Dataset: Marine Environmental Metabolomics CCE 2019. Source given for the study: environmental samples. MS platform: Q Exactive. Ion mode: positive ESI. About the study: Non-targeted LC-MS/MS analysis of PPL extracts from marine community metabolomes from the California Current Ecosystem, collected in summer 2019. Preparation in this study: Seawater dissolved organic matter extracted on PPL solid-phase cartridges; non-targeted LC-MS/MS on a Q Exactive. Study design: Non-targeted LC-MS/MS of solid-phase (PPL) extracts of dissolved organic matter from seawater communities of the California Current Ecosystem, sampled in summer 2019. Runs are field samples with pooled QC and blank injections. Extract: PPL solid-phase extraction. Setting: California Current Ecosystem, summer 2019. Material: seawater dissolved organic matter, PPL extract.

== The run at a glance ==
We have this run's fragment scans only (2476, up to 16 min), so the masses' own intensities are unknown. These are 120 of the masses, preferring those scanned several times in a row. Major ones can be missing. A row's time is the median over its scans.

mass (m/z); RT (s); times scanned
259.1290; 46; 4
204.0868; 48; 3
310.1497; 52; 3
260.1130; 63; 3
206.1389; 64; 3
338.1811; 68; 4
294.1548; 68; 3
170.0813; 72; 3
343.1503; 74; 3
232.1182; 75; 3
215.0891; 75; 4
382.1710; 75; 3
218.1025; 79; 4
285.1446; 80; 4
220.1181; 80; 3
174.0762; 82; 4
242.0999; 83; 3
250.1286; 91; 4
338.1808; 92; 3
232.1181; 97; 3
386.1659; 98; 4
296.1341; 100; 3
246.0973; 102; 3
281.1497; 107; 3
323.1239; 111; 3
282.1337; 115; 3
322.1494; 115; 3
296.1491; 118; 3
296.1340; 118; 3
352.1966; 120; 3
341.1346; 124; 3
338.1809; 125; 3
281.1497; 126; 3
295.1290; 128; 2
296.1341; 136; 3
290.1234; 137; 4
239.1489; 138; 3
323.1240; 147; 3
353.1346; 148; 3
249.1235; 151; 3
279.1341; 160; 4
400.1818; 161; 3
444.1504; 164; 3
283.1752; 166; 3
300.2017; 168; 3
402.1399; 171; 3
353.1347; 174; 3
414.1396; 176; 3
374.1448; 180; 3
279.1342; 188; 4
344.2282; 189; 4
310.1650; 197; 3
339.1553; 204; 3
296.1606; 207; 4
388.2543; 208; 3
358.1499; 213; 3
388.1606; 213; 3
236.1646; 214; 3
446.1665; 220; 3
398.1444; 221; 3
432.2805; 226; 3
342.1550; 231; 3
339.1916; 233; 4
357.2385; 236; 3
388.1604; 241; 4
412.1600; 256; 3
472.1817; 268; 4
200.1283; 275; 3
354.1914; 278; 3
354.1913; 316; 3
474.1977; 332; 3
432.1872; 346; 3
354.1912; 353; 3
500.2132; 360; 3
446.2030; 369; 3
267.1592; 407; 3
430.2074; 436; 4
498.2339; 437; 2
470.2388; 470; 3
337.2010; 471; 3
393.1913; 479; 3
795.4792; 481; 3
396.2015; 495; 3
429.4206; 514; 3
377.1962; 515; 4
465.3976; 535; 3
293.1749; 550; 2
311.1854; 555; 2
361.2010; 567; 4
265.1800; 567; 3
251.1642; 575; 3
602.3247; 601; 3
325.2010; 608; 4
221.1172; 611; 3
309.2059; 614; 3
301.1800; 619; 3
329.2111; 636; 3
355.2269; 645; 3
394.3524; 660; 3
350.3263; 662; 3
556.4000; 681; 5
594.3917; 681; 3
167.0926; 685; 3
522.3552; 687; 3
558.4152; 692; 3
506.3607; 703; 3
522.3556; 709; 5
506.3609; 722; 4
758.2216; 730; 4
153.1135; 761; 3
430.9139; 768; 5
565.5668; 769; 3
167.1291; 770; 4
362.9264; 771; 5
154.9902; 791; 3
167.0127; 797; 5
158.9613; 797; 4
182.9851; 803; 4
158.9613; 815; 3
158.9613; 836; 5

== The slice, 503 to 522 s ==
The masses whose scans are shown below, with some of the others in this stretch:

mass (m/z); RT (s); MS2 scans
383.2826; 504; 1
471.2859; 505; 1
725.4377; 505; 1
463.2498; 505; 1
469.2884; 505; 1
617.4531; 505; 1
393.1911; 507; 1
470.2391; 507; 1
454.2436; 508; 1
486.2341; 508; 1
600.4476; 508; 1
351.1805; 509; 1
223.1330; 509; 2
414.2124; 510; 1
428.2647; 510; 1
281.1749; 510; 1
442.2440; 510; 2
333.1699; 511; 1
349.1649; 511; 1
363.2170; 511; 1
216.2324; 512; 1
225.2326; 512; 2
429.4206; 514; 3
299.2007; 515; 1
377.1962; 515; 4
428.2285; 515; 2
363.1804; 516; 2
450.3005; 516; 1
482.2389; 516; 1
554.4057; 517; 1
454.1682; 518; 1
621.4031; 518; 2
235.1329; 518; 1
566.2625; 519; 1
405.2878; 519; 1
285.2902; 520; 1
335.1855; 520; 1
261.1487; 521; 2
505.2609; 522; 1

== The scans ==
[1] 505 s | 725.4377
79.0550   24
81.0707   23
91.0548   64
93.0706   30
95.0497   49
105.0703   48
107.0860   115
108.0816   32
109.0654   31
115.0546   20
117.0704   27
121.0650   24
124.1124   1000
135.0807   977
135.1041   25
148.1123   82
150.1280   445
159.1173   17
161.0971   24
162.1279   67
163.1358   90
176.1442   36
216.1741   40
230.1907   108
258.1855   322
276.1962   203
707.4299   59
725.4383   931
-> Ranked ion formulas (unconfirmed): C41H61N2O9+, score 0.51. Top candidate: [M+H]+ of C41H60N2O9. Under C41H61N2O9+: assigned ions: 707.4299 C41H59N2O8+, 276.1962 C17H26NO2+, 258.1855 C17H24NO+, 230.1907 C16H24N+, 162.1279 C11H16N+, 150.1280 C10H16N+, 148.1123 C10H14N+, 135.0807 C9H11O+, 124.1124 C8H14N+, 107.0860 C8H11+, 105.0703 C8H9+, 95.0497 C6H7O+, 91.0548 C7H7+.

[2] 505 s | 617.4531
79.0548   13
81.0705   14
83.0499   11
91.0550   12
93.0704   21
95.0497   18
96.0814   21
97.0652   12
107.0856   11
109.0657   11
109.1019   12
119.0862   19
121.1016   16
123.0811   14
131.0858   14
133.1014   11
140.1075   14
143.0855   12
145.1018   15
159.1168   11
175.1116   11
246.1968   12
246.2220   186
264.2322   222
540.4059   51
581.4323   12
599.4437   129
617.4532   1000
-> Ion C36H61N2O6+, likely [M+H]+ of C36H60N2O6; structure open. Class: Prenol lipids.
Annotated peaks: m/z 79.0548 C6H7+; m/z 81.0705 C6H9+; m/z 83.0499 C5H7O+; m/z 91.0550 C7H7+; m/z 93.0704 C7H9+; m/z 95.0497 C6H7O+; m/z 96.0814 C6H10N+; m/z 97.0652 C6H9O+; m/z 107.0856 C8H11+; m/z 109.0657 C7H9O+; m/z 109.1019 C8H13+; m/z 119.0862 C9H11+; m/z 121.1016 C9H13+; m/z 123.0811 C8H11O+; m/z 131.0858 C10H11+; m/z 133.1014 C10H13+; m/z 140.1075 C8H14NO+; m/z 143.0855 C11H11+; m/z 159.1168 C12H15+; m/z 175.1116 C12H15O+; m/z 246.2220 C17H28N+; m/z 264.2322 C17H30NO+; m/z 540.4059 C34H54NO4+ (loss of C2H7NO2); m/z 581.4323 C36H57N2O4+ (loss of 2 H2O); m/z 599.4437 C36H59N2O5+ (loss of H2O); m/z 617.4532 C36H61N2O6+ (precursor)

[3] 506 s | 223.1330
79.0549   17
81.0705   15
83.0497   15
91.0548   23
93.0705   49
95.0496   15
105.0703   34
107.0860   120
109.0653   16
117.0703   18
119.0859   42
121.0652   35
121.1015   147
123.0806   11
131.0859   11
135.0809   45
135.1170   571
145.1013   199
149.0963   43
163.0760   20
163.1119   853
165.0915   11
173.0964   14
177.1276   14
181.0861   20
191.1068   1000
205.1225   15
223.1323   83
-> Composition C13H19O3+; not identified further.
Annotated peaks: m/z 93.0705 C7H9+ (loss of C6H10O3); m/z 107.0860 C8H11+ (loss of C5H8O3); m/z 119.0859 C9H11+ (loss of C4H8O3); m/z 121.1015 C9H13+ (loss of C4H6O3); m/z 135.0809 C9H11O+ (loss of C4H8O2); m/z 135.1170 C10H15+ (loss of C3H4O3); m/z 149.0963 C10H13O+ (loss of C3H6O2); m/z 163.1119 C11H15O+ (loss of C2H4O2); m/z 191.1068 C12H15O2+ (loss of CH4O); m/z 223.1323 C13H19O3+ (precursor)

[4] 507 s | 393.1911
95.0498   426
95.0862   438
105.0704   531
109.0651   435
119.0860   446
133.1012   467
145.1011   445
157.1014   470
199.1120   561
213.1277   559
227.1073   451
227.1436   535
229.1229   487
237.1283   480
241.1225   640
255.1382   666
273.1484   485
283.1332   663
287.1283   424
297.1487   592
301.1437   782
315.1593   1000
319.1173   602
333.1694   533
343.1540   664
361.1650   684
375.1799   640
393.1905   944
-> Composition C21H29O7+; not identified further.
Annotated peaks: m/z 95.0498 C6H7O+; m/z 95.0862 C7H11+; m/z 105.0704 C8H9+; m/z 109.0651 C7H9O+; m/z 119.0860 C9H11+; m/z 133.1012 C10H13+; m/z 157.1014 C12H13+; m/z 199.1120 C14H15O+ (loss of C7H14O6); m/z 213.1277 C15H17O+ (loss of C6H12O6); m/z 227.1073 C15H15O2+ (loss of C6H14O5); m/z 227.1436 C16H19O+ (loss of C5H10O6); m/z 229.1229 C15H17O2+ (loss of C6H12O5); m/z 241.1225 C16H17O2+ (loss of C5H12O5); m/z 255.1382 C17H19O2+ (loss of C4H10O5); m/z 273.1484 C17H21O3+ (loss of C4H8O4); m/z 283.1332 C18H19O3+; m/z 287.1283 C17H19O4+ (loss of C4H10O3); m/z 297.1487 C19H21O3+; m/z 301.1437 C18H21O4+ (loss of C3H8O3); m/z 315.1593 C19H23O4+ (loss of C2H6O3); m/z 343.1540 C20H23O5+; m/z 361.1650 C20H25O6+ (loss of CH4O); m/z 393.1905 C21H29O7+ (precursor)

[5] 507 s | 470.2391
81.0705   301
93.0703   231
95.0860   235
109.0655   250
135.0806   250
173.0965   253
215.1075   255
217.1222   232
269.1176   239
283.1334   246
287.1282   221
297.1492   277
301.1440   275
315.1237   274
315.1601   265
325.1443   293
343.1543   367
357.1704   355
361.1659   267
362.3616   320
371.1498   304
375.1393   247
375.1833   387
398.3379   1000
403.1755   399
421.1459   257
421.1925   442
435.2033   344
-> Ion C23H36NO9+, likely [M+NH4]+ of C23H32O9; structure open.
Annotated peaks: m/z 81.0705 C6H9+; m/z 93.0703 C7H9+; m/z 95.0860 C7H11+; m/z 109.0655 C7H9O+; m/z 135.0806 C9H11O+; m/z 173.0965 C12H13O+; m/z 215.1075 C14H15O2+; m/z 217.1222 C14H17O2+; m/z 325.1443 C20H21O4+; m/z 343.1543 C20H23O5+; m/z 357.1704 C21H25O5+; m/z 361.1659 C20H25O6+; m/z 371.1498 C21H23O6+; m/z 403.1755 C22H27O7+; m/z 435.2033 C23H31O8+ (loss of H2O + NH3)

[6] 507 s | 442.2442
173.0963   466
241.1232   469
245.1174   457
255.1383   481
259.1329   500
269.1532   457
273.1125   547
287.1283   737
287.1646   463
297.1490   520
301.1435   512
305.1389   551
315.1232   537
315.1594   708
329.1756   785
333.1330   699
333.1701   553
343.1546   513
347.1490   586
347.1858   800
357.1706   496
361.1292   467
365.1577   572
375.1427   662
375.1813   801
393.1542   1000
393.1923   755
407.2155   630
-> Ion C22H36NO8+, likely [M+NH4]+ of C22H32O8; structure open.

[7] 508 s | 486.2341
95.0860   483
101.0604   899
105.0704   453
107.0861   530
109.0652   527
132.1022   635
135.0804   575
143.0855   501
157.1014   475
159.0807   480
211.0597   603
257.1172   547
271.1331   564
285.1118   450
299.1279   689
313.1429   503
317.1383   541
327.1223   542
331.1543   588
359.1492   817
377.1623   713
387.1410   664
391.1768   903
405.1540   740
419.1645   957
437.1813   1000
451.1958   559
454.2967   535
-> Composition C23H36NO10+; not identified further.
Annotated peaks: m/z 95.0860 C7H11+; m/z 101.0604 C5H9O2+; m/z 105.0704 C8H9+; m/z 107.0861 C8H11+; m/z 109.0652 C7H9O+; m/z 135.0804 C9H11O+; m/z 143.0855 C11H11+; m/z 157.1014 C12H13+; m/z 159.0807 C11H11O+; m/z 257.1172 C16H17O3+; m/z 359.1492 C20H23O6+; m/z 391.1768 C21H27O7+; m/z 437.1813 C22H29O9+

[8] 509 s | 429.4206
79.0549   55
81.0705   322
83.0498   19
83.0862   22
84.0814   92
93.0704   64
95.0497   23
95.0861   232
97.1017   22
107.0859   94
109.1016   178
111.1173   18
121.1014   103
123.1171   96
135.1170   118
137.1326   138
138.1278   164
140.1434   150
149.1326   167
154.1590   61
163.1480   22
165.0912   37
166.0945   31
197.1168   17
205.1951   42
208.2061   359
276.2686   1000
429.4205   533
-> [M+H]+ of C29H52N2; a weak lead is CC(C)=CCNCCCCN(CC=C(C)C)CC1C(C)=CCC2C(C)(C)CCCC12C or something close to it.
Annotated peaks: m/z 79.0549 C6H7+; m/z 81.0705 C6H9+; m/z 84.0814 C5H10N+; m/z 93.0704 C7H9+; m/z 95.0861 C7H11+; m/z 107.0859 C8H11+; m/z 109.1016 C8H13+; m/z 121.1014 C9H13+; m/z 123.1171 C9H15+; m/z 135.1170 C10H15+; m/z 137.1326 C10H17+; m/z 138.1278 C9H16N+; m/z 140.1434 C9H18N+; m/z 149.1326 C11H17+; m/z 154.1590 C10H20N+; m/z 205.1951 C15H25+; m/z 208.2061 C14H26N+; m/z 276.2686 C19H34N+ (loss of C10H19N); m/z 429.4205 C29H53N2+ (precursor)
Possible structures for C29H52N2 [M+H]+ (probability): CC(C)=CCNCCCCN(CC=C(C)C)CC1C(C)=CCC2C(C)(C)CCCC12C 0.19; CC(C)=CCCC(C)=CCCC(C)=CCNCCCCNCC=C(C)CCC=C(C)C (in silico) 0.10; something else 0.71

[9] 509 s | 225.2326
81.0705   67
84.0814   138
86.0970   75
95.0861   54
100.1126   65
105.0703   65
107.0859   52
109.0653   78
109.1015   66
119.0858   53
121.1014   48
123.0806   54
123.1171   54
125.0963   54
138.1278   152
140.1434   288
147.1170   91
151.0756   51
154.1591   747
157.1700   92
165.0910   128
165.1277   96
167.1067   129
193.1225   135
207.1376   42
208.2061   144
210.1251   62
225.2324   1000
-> Ion C14H29N2+, likely [M+H]+ of C14H28N2; structure open. A better scan would help confirm this.
Annotated peaks: m/z 81.0705 C6H9+ (loss of C8H20N2); m/z 84.0814 C5H10N+ (loss of C9H19N); m/z 86.0970 C5H12N+ (loss of C9H17N); m/z 95.0861 C7H11+ (loss of C7H18N2); m/z 100.1126 C6H14N+ (loss of C8H15N); m/z 105.0703 C8H9+; m/z 107.0859 C8H11+; m/z 109.1015 C8H13+ (loss of C6H16N2); m/z 119.0858 C9H11+; m/z 121.1014 C9H13+; m/z 123.1171 C9H15+ (loss of C5H14N2); m/z 138.1278 C9H16N+ (loss of C5H13N); m/z 140.1434 C9H18N+ (loss of C5H11N); m/z 154.1591 C10H20N+ (loss of C4H9N); m/z 157.1700 C9H21N2+ (loss of C5H8); m/z 208.2061 C14H26N+ (loss of NH3); m/z 225.2324 C14H29N2+ (precursor)

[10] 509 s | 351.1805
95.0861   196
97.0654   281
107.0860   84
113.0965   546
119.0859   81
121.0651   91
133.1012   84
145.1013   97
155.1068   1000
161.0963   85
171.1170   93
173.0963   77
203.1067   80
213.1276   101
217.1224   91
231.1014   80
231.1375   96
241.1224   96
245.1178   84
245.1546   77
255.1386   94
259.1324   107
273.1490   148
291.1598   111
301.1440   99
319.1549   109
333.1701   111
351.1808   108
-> Composition C19H27O6+; not identified further.
Annotated peaks: m/z 95.0861 C7H11+; m/z 97.0654 C6H9O+; m/z 107.0860 C8H11+; m/z 113.0965 C7H13O+; m/z 119.0859 C9H11+; m/z 121.0651 C8H9O+; m/z 133.1012 C10H13+; m/z 155.1068 C9H15O2+ (loss of C10H12O4); m/z 161.0963 C11H13O+ (loss of C8H14O5); m/z 171.1170 C13H15+ (loss of C6H12O6); m/z 173.0963 C12H13O+ (loss of C7H14O5); m/z 203.1067 C13H15O2+ (loss of C6H12O4); m/z 213.1276 C15H17O+ (loss of C4H10O5); m/z 217.1224 C14H17O2+ (loss of C5H10O4); m/z 231.1014 C14H15O3+ (loss of C5H12O3); m/z 241.1224 C16H17O2+; m/z 245.1178 C15H17O3+ (loss of C4H10O3); m/z 245.1546 C16H21O2+ (loss of C3H6O4); m/z 255.1386 C17H19O2+; m/z 273.1490 C17H21O3+ (loss of C2H6O3); m/z 291.1598 C17H23O4+ (loss of C2H4O2); m/z 301.1440 C18H21O4+; m/z 319.1549 C18H23O5+ (loss of CH4O); m/z 333.1701 C19H25O5+ (loss of H2O); m/z 351.1808 C19H27O6+ (precursor)

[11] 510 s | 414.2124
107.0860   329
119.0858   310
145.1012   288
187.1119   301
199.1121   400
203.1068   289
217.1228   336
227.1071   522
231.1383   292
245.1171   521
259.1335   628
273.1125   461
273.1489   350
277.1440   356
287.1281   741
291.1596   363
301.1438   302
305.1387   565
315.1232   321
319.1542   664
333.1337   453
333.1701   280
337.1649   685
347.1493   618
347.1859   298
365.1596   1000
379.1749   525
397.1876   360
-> Ion C20H32NO8+, likely [M+NH4]+ of C20H28O8; structure open.
Annotated peaks: m/z 107.0860 C8H11+; m/z 119.0858 C9H11+; m/z 187.1119 C13H15O+; m/z 199.1121 C14H15O+; m/z 203.1068 C13H15O2+; m/z 217.1228 C14H17O2+ (loss of C6H15NO6); m/z 227.1071 C15H15O2+; m/z 231.1383 C15H19O2+ (loss of C5H13NO6); m/z 273.1489 C17H21O3+; m/z 277.1440 C16H21O4+ (loss of C4H11NO4); m/z 287.1281 C17H19O4+; m/z 291.1596 C17H23O4+ (loss of C3H9NO4); m/z 301.1438 C18H21O4+; m/z 305.1387 C17H21O5+; m/z 315.1232 C18H19O5+; m/z 319.1542 C18H23O5+; m/z 333.1337 C18H21O6+; m/z 333.1701 C19H25O5+; m/z 337.1649 C18H25O6+ (loss of C2H7NO2); m/z 347.1493 C19H23O6+; m/z 365.1596 C19H25O7+; m/z 379.1749 C20H27O7+ (loss of H2O + NH3); m/z 397.1876 C20H29O8+ (loss of NH3)

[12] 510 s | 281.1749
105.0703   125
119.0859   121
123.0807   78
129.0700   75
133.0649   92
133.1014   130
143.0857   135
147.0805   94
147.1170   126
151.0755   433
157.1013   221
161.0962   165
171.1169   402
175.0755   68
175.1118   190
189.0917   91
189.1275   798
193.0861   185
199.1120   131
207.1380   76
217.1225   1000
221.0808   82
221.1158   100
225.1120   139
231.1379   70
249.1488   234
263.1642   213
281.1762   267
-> Composition C16H25O4+; not identified further.
Annotated peaks: m/z 105.0703 C8H9+ (loss of C8H16O4); m/z 119.0859 C9H11+ (loss of C7H14O4); m/z 123.0807 C8H11O+ (loss of C8H14O3); m/z 129.0700 C10H9+; m/z 133.0649 C9H9O+ (loss of C7H16O3); m/z 133.1014 C10H13+ (loss of C6H12O4); m/z 143.0857 C11H11+; m/z 147.0805 C10H11O+ (loss of C6H14O3); m/z 147.1170 C11H15+ (loss of C5H10O4); m/z 151.0755 C9H11O2+ (loss of C7H14O2); m/z 161.0962 C11H13O+ (loss of C5H12O3); m/z 171.1169 C13H15+; m/z 175.1118 C12H15O+ (loss of C4H10O3); m/z 189.1275 C13H17O+ (loss of C3H8O3); m/z 193.0861 C11H13O3+ (loss of C5H12O); m/z 199.1120 C14H15O+; m/z 207.1380 C13H19O2+ (loss of C3H6O2); m/z 217.1225 C14H17O2+; m/z 225.1120 C12H17O4+ (loss of C4H8); m/z 231.1379 C15H19O2+; m/z 249.1488 C15H21O3+ (loss of CH4O); m/z 263.1642 C16H23O3+ (loss of H2O); m/z 281.1762 C16H25O4+ (precursor)

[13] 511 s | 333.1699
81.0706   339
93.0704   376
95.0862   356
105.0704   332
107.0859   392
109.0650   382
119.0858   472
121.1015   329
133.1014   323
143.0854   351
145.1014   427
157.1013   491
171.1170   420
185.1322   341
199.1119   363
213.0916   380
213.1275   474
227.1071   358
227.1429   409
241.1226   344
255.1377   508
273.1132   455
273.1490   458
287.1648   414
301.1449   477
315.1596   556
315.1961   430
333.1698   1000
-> Composition C19H25O5+; not identified further.
Annotated peaks: m/z 81.0706 C6H9+; m/z 93.0704 C7H9+; m/z 95.0862 C7H11+; m/z 105.0704 C8H9+; m/z 107.0859 C8H11+; m/z 109.0650 C7H9O+; m/z 119.0858 C9H11+; m/z 121.1015 C9H13+; m/z 133.1014 C10H13+; m/z 143.0854 C11H11+ (loss of C8H14O5); m/z 157.1013 C12H13+ (loss of C7H12O5); m/z 171.1170 C13H15+ (loss of C6H10O5); m/z 185.1322 C14H17+ (loss of C5H8O5); m/z 199.1119 C14H15O+ (loss of C5H10O4); m/z 213.0916 C14H13O2+ (loss of C5H12O3); m/z 213.1275 C15H17O+ (loss of C4H8O4); m/z 227.1071 C15H15O2+ (loss of C4H10O3); m/z 227.1429 C16H19O+ (loss of C3H6O4); m/z 241.1226 C16H17O2+ (loss of C3H8O3); m/z 273.1132 C16H17O4+ (loss of C3H8O); m/z 273.1490 C17H21O3+ (loss of C2H4O2); m/z 287.1648 C18H23O3+ (loss of CH2O2); m/z 301.1449 C18H21O4+ (loss of CH4O); m/z 315.1596 C19H23O4+ (loss of H2O); m/z 333.1698 C19H25O5+ (precursor)

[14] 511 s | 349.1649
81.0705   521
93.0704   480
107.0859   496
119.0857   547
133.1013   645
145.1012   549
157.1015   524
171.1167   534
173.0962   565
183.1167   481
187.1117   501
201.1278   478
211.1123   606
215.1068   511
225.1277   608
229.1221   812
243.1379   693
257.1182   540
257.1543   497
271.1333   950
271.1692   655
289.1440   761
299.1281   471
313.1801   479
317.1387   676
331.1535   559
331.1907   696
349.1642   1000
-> Composition C19H25O6+; not identified further.
Annotated peaks: m/z 81.0705 C6H9+; m/z 93.0704 C7H9+; m/z 107.0859 C8H11+; m/z 119.0857 C9H11+; m/z 133.1013 C10H13+; m/z 157.1015 C12H13+ (loss of C7H12O6); m/z 171.1167 C13H15+ (loss of C6H10O6); m/z 173.0962 C12H13O+ (loss of C7H12O5); m/z 183.1167 C14H15+ (loss of C5H10O6); m/z 187.1117 C13H15O+ (loss of C6H10O5); m/z 201.1278 C14H17O+ (loss of C5H8O5); m/z 211.1123 C15H15O+ (loss of C4H10O5); m/z 215.1068 C14H15O2+ (loss of C5H10O4); m/z 225.1277 C16H17O+ (loss of C3H8O5); m/z 229.1221 C15H17O2+ (loss of C4H8O4); m/z 243.1379 C16H19O2+ (loss of C3H6O4); m/z 257.1182 C16H17O3+ (loss of C3H8O3); m/z 257.1543 C17H21O2+ (loss of C2H4O4); m/z 271.1333 C17H19O3+ (loss of C2H6O3); m/z 271.1692 C18H23O2+ (loss of CH2O4); m/z 289.1440 C17H21O4+ (loss of C2H4O2); m/z 299.1281 C18H19O4+; m/z 317.1387 C18H21O5+ (loss of CH4O); m/z 349.1642 C19H25O6+ (precursor)

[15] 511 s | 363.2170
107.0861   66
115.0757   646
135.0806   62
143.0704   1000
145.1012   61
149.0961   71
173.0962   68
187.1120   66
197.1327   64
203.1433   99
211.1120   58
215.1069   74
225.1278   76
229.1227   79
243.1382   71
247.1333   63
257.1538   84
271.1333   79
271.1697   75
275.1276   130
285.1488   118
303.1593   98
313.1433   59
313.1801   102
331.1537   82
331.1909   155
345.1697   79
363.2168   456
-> Composition C21H31O5+; not identified further.
Annotated peaks: m/z 107.0861 C8H11+; m/z 115.0757 C6H11O2+; m/z 135.0806 C9H11O+; m/z 143.0704 C7H11O3+; m/z 149.0961 C10H13O+; m/z 173.0962 C12H13O+ (loss of C9H18O4); m/z 187.1120 C13H15O+ (loss of C8H16O4); m/z 197.1327 C15H17+ (loss of C6H14O5); m/z 203.1433 C14H19O+ (loss of C7H12O4); m/z 215.1069 C14H15O2+ (loss of C7H16O3); m/z 229.1227 C15H17O2+ (loss of C6H14O3); m/z 243.1382 C16H19O2+ (loss of C5H12O3); m/z 247.1333 C15H19O3+ (loss of C6H12O2); m/z 257.1538 C17H21O2+ (loss of C4H10O3); m/z 271.1697 C18H23O2+ (loss of C3H8O3); m/z 275.1276 C16H19O4+ (loss of C5H12O); m/z 285.1488 C18H21O3+; m/z 303.1593 C18H23O4+ (loss of C3H8O); m/z 313.1801 C20H25O3+; m/z 331.1909 C20H27O4+ (loss of CH4O); m/z 363.2168 C21H31O5+ (precursor)

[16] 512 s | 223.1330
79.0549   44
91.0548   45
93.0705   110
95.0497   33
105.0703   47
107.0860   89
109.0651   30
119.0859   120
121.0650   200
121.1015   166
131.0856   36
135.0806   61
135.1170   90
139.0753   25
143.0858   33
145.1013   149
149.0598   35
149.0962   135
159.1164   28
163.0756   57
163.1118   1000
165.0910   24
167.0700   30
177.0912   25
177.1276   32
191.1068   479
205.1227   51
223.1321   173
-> Composition C13H19O3+; not identified further.
Annotated peaks: m/z 79.0549 C6H7+ (loss of C7H12O3); m/z 91.0548 C7H7+ (loss of C6H12O3); m/z 93.0705 C7H9+ (loss of C6H10O3); m/z 105.0703 C8H9+ (loss of C5H10O3); m/z 107.0860 C8H11+ (loss of C5H8O3); m/z 119.0859 C9H11+ (loss of C4H8O3); m/z 121.0650 C8H9O+ (loss of C5H10O2); m/z 121.1015 C9H13+ (loss of C4H6O3); m/z 135.0806 C9H11O+ (loss of C4H8O2); m/z 135.1170 C10H15+ (loss of C3H4O3); m/z 149.0962 C10H13O+ (loss of C3H6O2); m/z 163.0756 C10H11O2+ (loss of C3H8O); m/z 163.1118 C11H15O+ (loss of C2H4O2); m/z 191.1068 C12H15O2+ (loss of CH4O); m/z 205.1227 C13H17O2+ (loss of H2O); m/z 223.1321 C13H19O3+ (precursor)

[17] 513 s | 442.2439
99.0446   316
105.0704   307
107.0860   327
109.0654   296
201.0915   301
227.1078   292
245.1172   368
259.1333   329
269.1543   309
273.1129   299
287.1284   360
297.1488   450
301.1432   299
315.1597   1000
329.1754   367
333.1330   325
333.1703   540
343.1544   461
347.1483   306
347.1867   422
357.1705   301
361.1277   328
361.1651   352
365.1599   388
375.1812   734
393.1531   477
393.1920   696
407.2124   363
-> Ion C22H36NO8+, likely [M+NH4]+ of C22H32O8; structure open.
Annotated peaks: m/z 99.0446 C5H7O2+; m/z 105.0704 C8H9+; m/z 107.0860 C8H11+; m/z 109.0654 C7H9O+; m/z 201.0915 C13H13O2+; m/z 227.1078 C15H15O2+; m/z 297.1488 C19H21O3+; m/z 315.1597 C19H23O4+; m/z 329.1754 C20H25O4+; m/z 333.1703 C19H25O5+; m/z 343.1544 C20H23O5+; m/z 347.1867 C20H27O5+; m/z 357.1705 C21H25O5+; m/z 361.1651 C20H25O6+; m/z 365.1599 C19H25O7+; m/z 375.1812 C21H27O6+; m/z 393.1920 C21H29O7+

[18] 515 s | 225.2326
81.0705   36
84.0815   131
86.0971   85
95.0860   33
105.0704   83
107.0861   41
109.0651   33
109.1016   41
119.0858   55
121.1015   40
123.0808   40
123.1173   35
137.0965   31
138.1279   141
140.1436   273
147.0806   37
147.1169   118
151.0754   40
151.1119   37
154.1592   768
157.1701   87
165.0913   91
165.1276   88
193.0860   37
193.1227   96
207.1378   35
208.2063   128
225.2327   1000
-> Ion C14H29N2+, likely [M+H]+ of C14H28N2; structure open.
Annotated peaks: m/z 81.0705 C6H9+ (loss of C8H20N2); m/z 84.0815 C5H10N+ (loss of C9H19N); m/z 86.0971 C5H12N+ (loss of C9H17N); m/z 95.0860 C7H11+ (loss of C7H18N2); m/z 105.0704 C8H9+; m/z 107.0861 C8H11+; m/z 109.1016 C8H13+ (loss of C6H16N2); m/z 119.0858 C9H11+; m/z 121.1015 C9H13+; m/z 123.1173 C9H15+ (loss of C5H14N2); m/z 138.1279 C9H16N+ (loss of C5H13N); m/z 140.1436 C9H18N+ (loss of C5H11N); m/z 154.1592 C10H20N+ (loss of C4H9N); m/z 157.1701 C9H21N2+ (loss of C5H8); m/z 208.2063 C14H26N+ (loss of NH3); m/z 225.2327 C14H29N2+ (precursor)

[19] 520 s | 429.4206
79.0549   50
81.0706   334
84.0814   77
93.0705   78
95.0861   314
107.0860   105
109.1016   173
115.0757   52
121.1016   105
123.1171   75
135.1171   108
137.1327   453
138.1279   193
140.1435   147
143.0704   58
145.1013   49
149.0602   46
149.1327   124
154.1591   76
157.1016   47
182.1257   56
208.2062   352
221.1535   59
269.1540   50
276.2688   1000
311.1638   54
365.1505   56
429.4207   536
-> [M+H]+ of C29H52N2; a weak lead is CC(C)=CCNCCCCN(CC=C(C)C)CC1C(C)=CCC2C(C)(C)CCCC12C or something close to it.
Annotated peaks: m/z 79.0549 C6H7+; m/z 81.0706 C6H9+; m/z 84.0814 C5H10N+; m/z 93.0705 C7H9+; m/z 95.0861 C7H11+; m/z 107.0860 C8H11+; m/z 109.1016 C8H13+; m/z 121.1016 C9H13+; m/z 123.1171 C9H15+; m/z 135.1171 C10H15+; m/z 137.1327 C10H17+; m/z 138.1279 C9H16N+; m/z 140.1435 C9H18N+; m/z 149.1327 C11H17+; m/z 154.1591 C10H20N+; m/z 157.1016 C12H13+; m/z 208.2062 C14H26N+; m/z 276.2688 C19H34N+ (loss of C10H19N); m/z 429.4207 C29H53N2+ (precursor)
Possible structures for C29H52N2 [M+H]+ (probability): CC(C)=CCNCCCCN(CC=C(C)C)CC1C(C)=CCC2C(C)(C)CCCC12C 0.19; CC(C)=CCCC(C)=CCCC(C)=CCNCCCCNCC=C(C)CCC=C(C)C (in silico) 0.10; something else 0.71

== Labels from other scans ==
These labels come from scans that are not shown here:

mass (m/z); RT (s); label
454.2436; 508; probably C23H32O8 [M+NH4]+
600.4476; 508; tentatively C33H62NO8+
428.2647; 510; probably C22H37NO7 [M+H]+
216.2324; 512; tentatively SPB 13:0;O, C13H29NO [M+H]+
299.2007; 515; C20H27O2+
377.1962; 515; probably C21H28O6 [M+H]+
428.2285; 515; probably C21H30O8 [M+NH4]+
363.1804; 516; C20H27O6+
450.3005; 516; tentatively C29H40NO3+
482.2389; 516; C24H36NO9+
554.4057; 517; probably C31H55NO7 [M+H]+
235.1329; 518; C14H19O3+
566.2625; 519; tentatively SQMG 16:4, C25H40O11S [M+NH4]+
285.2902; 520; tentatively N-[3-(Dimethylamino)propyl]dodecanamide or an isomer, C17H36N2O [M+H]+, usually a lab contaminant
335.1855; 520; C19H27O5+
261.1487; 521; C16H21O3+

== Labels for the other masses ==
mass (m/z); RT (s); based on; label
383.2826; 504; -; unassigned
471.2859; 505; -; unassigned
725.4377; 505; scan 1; unassigned
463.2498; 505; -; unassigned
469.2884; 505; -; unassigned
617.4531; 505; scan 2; probably C36H60N2O6 [M+H]+
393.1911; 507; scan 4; C21H29O7+
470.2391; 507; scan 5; probably C23H32O9 [M+NH4]+
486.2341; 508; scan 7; C23H36NO10+
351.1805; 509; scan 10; C19H27O6+
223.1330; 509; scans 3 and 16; C13H19O3+
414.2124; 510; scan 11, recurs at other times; probably C20H28O8 [M+NH4]+ (perhaps background, or a peak's tail)
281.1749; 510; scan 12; C16H25O4+
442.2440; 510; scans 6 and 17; probably C22H32O8 [M+NH4]+
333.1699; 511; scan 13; C19H25O5+
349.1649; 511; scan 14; C19H25O6+
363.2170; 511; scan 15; C21H31O5+
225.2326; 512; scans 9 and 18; probably C14H28N2 [M+H]+
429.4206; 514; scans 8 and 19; tentatively CC(C)=CCNCCCCN(CC=C(C)C)CC1C(C)=CCC2C(C)(C)CCCC12C or an isomer, C29H52N2 [M+H]+
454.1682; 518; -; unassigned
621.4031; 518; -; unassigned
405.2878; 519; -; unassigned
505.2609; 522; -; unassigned